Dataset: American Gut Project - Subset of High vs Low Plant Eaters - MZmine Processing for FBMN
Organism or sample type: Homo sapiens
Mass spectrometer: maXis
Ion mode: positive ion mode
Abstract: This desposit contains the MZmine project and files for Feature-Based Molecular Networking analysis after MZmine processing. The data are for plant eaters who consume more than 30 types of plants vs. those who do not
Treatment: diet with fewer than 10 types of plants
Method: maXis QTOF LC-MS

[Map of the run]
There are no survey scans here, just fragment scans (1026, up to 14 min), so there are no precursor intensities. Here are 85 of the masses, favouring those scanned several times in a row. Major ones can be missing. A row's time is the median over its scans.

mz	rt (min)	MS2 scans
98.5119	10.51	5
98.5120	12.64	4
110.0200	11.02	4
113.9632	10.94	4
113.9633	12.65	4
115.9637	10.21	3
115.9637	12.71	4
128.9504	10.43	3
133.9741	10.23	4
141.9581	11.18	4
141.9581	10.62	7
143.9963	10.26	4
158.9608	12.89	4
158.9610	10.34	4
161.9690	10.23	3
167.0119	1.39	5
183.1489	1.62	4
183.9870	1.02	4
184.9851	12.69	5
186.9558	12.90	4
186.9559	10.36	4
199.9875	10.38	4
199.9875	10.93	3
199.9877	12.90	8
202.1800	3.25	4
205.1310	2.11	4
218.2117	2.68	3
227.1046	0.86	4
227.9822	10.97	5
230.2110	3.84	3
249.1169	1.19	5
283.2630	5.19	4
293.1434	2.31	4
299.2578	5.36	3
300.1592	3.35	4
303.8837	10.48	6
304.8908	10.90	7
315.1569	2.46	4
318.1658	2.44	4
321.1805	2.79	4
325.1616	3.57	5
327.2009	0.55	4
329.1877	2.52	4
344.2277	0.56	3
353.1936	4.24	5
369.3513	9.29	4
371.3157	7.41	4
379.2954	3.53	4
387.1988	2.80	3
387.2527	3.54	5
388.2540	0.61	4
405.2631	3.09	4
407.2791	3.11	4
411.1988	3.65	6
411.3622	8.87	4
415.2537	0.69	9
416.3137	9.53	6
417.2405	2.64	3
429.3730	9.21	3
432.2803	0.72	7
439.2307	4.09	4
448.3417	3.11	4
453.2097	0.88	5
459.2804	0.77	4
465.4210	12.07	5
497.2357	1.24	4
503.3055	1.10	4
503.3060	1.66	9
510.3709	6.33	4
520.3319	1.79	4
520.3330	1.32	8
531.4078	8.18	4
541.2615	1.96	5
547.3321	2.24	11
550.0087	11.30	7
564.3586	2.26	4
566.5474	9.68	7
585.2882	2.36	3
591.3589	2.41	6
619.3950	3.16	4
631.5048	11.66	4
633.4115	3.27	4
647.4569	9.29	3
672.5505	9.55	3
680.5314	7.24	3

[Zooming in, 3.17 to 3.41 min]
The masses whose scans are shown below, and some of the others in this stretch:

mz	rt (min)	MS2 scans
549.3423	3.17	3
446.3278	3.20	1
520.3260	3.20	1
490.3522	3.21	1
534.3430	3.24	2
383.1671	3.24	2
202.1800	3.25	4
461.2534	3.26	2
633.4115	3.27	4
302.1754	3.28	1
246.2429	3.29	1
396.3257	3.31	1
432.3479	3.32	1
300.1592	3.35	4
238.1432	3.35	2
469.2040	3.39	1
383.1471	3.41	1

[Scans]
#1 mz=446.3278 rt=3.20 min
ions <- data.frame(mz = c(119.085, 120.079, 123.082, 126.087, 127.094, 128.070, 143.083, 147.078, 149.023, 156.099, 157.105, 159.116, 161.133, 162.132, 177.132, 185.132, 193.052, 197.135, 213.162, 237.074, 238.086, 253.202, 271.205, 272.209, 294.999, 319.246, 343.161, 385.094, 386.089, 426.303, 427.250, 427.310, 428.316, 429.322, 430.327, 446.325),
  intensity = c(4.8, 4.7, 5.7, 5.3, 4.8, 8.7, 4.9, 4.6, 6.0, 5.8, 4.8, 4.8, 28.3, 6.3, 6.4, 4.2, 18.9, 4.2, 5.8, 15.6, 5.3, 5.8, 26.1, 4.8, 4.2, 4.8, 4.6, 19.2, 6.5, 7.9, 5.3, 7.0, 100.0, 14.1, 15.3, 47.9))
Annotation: Tentative composition C27H44NO4+. A better scan would help confirm this. Confidence 0.63.
Annotated peaks:
119.085 = C9H11+
128.070 = C6H10NO2+
149.023 = C8H5O3+
159.116 = C12H15+
185.132 = C14H17+
271.205 = C19H27O+
428.316 = C27H42NO3+ (loss of H2O)
429.322 = C27H43NO3+•
446.325 = C27H44NO4+ (precursor)

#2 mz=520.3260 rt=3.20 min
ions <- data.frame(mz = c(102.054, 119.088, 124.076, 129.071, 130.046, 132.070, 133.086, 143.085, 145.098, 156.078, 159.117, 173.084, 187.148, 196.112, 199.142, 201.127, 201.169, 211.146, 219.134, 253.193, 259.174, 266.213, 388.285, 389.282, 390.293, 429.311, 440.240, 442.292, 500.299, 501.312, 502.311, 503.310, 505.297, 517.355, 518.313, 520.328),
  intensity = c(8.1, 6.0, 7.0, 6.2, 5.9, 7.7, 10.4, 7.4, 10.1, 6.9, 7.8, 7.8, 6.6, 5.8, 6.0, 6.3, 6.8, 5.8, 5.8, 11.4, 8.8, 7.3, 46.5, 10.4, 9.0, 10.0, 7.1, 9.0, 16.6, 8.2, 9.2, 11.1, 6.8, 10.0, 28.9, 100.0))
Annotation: Tentative composition C29H46NO7+.

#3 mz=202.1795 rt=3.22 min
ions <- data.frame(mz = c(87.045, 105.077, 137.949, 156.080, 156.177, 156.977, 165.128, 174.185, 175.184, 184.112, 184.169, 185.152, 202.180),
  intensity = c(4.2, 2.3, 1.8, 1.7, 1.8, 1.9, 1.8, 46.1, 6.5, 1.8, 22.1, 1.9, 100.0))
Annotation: Ion C11H24NO2+, likely [M+H]+ of C11H23NO2; structure open. A better scan would help confirm this. Confidence 0.81.
Annotated peaks:
87.045 = C4H7O2+
174.185 = C10H24NO+ (loss of CO)
184.169 = C11H22NO+ (loss of H2O)
185.152 = C11H21O2+ (loss of NH3)
202.180 = C11H24NO2+ (precursor)

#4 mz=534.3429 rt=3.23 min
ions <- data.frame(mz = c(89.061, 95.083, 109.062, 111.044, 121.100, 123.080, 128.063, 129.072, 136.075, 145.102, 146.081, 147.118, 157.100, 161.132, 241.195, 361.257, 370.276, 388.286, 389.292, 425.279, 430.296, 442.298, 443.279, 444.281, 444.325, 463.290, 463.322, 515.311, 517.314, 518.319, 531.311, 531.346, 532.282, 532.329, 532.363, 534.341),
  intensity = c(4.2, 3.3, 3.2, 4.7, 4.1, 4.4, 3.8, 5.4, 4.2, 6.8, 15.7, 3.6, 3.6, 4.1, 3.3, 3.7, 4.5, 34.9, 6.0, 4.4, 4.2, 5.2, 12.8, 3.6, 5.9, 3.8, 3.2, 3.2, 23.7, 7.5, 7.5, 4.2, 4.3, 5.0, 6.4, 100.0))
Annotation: Mass differences fit C3H9NO2 to 443.279, C6H10O4 to 388.286. Fragments with one fitting formula: 161.132 C12H17+, 157.100 C12H13+, 146.081 C6H12NO3+, 123.080 C8H11O+, 111.044 C6H7O2+. No confident formula. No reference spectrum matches.

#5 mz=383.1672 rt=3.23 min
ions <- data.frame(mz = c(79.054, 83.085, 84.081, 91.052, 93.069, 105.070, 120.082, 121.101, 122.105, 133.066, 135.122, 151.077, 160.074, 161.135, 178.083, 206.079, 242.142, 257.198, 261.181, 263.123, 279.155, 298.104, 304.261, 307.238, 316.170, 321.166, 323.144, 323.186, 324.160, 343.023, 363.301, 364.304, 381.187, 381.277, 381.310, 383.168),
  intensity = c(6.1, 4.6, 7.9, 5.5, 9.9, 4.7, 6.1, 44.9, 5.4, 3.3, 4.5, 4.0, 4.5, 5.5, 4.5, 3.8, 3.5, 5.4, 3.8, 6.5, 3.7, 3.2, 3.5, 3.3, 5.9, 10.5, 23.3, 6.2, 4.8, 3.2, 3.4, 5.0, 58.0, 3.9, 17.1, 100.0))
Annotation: Fragments with one fitting formula: 121.101 C9H13+, 105.070 C8H9+, 84.081 C5H10N+, 83.085 C6H11+, 79.054 C6H7+. No confident formula. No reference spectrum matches.

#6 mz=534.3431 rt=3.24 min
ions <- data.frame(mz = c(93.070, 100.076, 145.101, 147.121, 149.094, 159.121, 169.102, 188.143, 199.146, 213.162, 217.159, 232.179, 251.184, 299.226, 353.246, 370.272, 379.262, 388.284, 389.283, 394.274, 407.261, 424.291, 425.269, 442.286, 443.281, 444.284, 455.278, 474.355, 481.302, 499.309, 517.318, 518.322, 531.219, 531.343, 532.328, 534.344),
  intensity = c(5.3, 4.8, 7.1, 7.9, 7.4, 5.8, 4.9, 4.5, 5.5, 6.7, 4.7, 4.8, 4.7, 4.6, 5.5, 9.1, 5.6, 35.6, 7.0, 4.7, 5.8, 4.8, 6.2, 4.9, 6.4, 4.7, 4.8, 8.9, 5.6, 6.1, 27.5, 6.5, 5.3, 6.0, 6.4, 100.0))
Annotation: Mass differences fit C6H10O4 to 388.284. Fragments with one fitting formula: 145.101 C11H13+, 93.070 C7H9+. No confident formula. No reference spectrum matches.

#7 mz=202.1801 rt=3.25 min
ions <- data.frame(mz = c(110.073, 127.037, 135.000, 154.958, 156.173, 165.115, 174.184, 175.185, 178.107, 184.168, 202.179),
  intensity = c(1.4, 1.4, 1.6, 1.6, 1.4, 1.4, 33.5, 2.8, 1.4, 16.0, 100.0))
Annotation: Ion formula C11H24NO2+; adduct and structure open. A better scan would help confirm this.

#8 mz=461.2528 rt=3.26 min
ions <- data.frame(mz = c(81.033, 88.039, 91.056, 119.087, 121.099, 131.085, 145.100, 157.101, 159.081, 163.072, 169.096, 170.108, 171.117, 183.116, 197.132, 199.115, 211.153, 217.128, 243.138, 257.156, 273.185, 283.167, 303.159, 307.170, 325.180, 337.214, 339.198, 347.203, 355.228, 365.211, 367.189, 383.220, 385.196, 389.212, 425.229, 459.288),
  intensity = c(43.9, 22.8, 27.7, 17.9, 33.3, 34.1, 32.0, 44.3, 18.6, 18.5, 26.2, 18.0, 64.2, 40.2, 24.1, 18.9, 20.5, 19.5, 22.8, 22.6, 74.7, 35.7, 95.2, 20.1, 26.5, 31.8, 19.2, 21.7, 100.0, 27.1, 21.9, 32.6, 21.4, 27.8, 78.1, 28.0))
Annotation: Tentative composition C26H37O7+.

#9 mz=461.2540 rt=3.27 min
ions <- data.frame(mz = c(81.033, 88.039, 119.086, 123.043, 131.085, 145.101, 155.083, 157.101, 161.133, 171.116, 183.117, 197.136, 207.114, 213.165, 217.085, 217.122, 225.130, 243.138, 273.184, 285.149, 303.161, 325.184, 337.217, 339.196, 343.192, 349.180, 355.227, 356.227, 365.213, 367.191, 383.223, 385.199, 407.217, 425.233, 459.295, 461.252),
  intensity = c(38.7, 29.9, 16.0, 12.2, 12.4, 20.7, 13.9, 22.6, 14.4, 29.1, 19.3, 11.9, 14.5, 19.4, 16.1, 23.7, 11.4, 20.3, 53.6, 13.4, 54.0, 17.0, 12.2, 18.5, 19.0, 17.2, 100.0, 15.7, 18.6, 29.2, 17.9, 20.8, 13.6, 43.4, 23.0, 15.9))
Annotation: Ion C26H37O7+, likely [M+H]+ of C26H36O7; structure open. Confidence 0.84.
Annotated peaks:
81.033 = C5H5O+
119.086 = C9H11+
123.043 = C7H7O2+
131.085 = C10H11+
145.101 = C11H13+
157.101 = C12H13+
161.133 = C12H17+
171.116 = C13H15+
183.117 = C14H15+
217.085 = C13H13O3+
217.122 = C14H17O2+
243.138 = C16H19O2+
273.184 = C18H25O2+
339.196 = C22H27O3+
349.180 = C23H25O3+
355.227 = C23H31O3+
385.199 = C23H29O5+ (loss of C3H8O2)
461.252 = C26H37O7+ (precursor)

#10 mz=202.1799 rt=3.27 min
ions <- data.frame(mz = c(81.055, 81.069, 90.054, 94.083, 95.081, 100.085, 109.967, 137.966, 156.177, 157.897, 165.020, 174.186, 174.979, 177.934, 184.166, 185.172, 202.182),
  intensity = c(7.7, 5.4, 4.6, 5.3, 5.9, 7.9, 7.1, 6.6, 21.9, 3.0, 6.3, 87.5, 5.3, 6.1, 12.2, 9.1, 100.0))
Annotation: Fragments with one fitting formula: 90.054 C3H8NO2+. No confident formula. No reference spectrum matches.

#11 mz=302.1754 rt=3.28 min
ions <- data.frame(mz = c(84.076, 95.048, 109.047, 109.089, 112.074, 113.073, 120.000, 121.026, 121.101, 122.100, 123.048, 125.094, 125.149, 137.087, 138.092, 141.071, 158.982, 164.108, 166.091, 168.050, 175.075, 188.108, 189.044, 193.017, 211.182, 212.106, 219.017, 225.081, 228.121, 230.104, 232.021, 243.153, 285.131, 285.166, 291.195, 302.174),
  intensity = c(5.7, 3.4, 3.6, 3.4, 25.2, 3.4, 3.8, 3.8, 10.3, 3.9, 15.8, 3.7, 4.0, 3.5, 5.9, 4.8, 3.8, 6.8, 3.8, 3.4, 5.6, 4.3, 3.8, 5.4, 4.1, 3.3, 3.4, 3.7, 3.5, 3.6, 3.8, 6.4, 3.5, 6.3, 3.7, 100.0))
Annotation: Ion formula C18H24NO3+; adduct and structure open. A better scan would help confirm this.

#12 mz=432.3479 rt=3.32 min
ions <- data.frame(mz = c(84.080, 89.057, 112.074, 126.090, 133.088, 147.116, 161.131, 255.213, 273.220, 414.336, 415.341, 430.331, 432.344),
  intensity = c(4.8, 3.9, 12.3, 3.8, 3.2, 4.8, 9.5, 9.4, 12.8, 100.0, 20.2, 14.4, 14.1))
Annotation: Ion formula C27H46NO3+; adduct and structure open. A better scan would help confirm this. Confidence 0.92.
Annotated peaks:
84.080 = C5H10N+
147.116 = C11H15+
273.220 = C19H29O+
414.336 = C27H44NO2+ (loss of H2O)
432.344 = C27H46NO3+ (precursor)

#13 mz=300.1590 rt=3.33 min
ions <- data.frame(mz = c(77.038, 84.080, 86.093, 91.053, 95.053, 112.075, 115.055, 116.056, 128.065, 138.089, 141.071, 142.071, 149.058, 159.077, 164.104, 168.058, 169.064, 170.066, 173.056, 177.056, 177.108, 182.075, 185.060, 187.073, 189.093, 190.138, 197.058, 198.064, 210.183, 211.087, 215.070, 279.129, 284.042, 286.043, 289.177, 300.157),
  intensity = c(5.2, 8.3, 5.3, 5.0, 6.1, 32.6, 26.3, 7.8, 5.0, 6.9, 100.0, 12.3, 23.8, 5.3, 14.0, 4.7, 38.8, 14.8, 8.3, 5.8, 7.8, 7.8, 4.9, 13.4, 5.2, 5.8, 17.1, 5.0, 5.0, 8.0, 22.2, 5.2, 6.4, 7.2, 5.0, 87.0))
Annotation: Ion formula C18H22NO3+; adduct and structure open. A better scan would help confirm this.

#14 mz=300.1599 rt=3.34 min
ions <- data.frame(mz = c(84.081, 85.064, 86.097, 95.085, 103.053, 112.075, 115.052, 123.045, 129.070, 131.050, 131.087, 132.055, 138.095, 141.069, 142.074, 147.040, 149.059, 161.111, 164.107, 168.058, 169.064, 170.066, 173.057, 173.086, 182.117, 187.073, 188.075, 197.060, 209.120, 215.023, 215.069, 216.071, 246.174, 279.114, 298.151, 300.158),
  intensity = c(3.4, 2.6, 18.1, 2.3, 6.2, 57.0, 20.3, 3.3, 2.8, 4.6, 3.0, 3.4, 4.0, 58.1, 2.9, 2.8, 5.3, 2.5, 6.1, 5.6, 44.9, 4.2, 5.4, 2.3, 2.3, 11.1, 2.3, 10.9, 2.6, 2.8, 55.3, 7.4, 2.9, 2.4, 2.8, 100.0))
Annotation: [M+H]+ of C18H21NO3; best candidate, uncertain: O=C(C=CC=CC=Cc1ccc(O)c(O)c1)N1CCCCC1. Confidence 0.64.
Chance of each structure for C18H21NO3 [M+H]+:
O=C(C=CC=CC=Cc1ccc(O)c(O)c1)N1CCCCC1 64%
other 36%
Annotated peaks:
84.081 = C5H10N+
85.064 = C5H9O+
86.097 = C5H12N+
103.053 = C8H7+
112.075 = C6H10NO+
129.070 = C10H9+
141.069 = C11H9+
149.059 = C9H9O2+
164.107 = C10H14NO+
169.064 = C12H9O+
182.117 = C10H16NO2+
215.069 = C13H11O3+ (loss of C5H11N)

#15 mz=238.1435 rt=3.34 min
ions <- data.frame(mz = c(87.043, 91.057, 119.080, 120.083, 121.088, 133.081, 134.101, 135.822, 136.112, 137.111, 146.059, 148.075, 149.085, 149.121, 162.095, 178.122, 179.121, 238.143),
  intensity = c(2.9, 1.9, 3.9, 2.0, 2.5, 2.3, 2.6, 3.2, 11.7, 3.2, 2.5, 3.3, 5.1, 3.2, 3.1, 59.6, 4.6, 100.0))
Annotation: Ion C13H20NO3+, likely [M+H]+ of C13H19NO3; structure open. A better scan would help confirm this. Confidence 0.83.
Annotated peaks:
87.043 = C4H7O2+
136.112 = C9H14N+
148.075 = C9H10NO+ (loss of C4H10O2)
178.122 = C11H16NO+ (loss of C2H4O2)
238.143 = C13H20NO3+ (precursor)

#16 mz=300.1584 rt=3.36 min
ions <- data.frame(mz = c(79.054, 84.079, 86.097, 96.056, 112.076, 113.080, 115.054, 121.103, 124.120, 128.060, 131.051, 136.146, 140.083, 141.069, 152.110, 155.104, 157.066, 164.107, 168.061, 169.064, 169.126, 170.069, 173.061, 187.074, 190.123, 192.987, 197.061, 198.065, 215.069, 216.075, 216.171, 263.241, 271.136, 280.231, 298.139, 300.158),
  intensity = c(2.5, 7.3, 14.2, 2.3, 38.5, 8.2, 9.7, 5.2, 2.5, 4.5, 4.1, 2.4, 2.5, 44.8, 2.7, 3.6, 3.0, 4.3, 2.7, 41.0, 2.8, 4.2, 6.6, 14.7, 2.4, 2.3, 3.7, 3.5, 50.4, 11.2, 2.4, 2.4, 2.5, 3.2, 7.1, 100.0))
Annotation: [M+H]+ of C18H21NO3; best candidate, uncertain: O=C(C=CC=CC=Cc1ccc(O)c(O)c1)N1CCCCC1. Confidence 0.52.
Chance of each structure for C18H21NO3 [M+H]+:
O=C(C=CC=CC=Cc1ccc(O)c(O)c1)N1CCCCC1 52%
other 48%
Annotated peaks:
79.054 = C6H7+
86.097 = C5H12N+
112.076 = C6H10NO+
115.054 = C9H7+
141.069 = C11H9+
164.107 = C10H14NO+
169.064 = C12H9O+
187.074 = C12H11O2+
190.123 = C12H16NO+
215.069 = C13H11O3+ (loss of C5H11N)
300.158 = C18H22NO3+ (precursor)

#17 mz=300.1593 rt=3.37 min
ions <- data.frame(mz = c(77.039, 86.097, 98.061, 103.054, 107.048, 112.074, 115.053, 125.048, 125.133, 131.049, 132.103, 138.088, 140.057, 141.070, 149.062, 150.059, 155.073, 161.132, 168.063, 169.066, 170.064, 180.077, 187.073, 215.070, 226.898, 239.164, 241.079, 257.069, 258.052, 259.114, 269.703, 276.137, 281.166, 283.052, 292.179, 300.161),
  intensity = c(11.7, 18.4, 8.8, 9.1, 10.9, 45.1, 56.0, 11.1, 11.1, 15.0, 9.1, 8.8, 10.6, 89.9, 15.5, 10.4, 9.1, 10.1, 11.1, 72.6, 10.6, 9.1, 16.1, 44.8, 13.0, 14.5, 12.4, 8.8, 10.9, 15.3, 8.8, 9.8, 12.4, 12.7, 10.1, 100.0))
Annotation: Fragments with one fitting formula: 161.132 C12H17+, 141.070 C11H9+, 125.133 C9H17+, 115.053 C9H7+, 103.054 C8H7+, 77.039 C6H5+. No confident formula. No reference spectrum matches.

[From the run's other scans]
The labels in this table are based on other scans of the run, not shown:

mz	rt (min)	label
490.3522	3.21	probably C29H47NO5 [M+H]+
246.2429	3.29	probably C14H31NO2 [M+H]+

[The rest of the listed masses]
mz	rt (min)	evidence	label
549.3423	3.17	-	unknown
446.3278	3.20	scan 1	tentatively C27H44NO4+
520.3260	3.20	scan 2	tentatively C29H46NO7+
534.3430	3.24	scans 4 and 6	unknown
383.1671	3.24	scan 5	unknown
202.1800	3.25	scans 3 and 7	probably C11H23NO2 [M+H]+
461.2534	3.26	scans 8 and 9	probably C26H36O7 [M+H]+
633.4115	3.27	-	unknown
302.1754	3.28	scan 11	probably C18H24NO3+
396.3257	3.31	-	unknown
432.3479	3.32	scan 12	probably C27H46NO3+
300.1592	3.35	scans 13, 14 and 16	tentatively O=C(C=CC=CC=Cc1ccc(O)c(O)c1)N1CCCCC1, C18H21NO3 [M+H]+
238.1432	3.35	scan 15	probably C13H19NO3 [M+H]+
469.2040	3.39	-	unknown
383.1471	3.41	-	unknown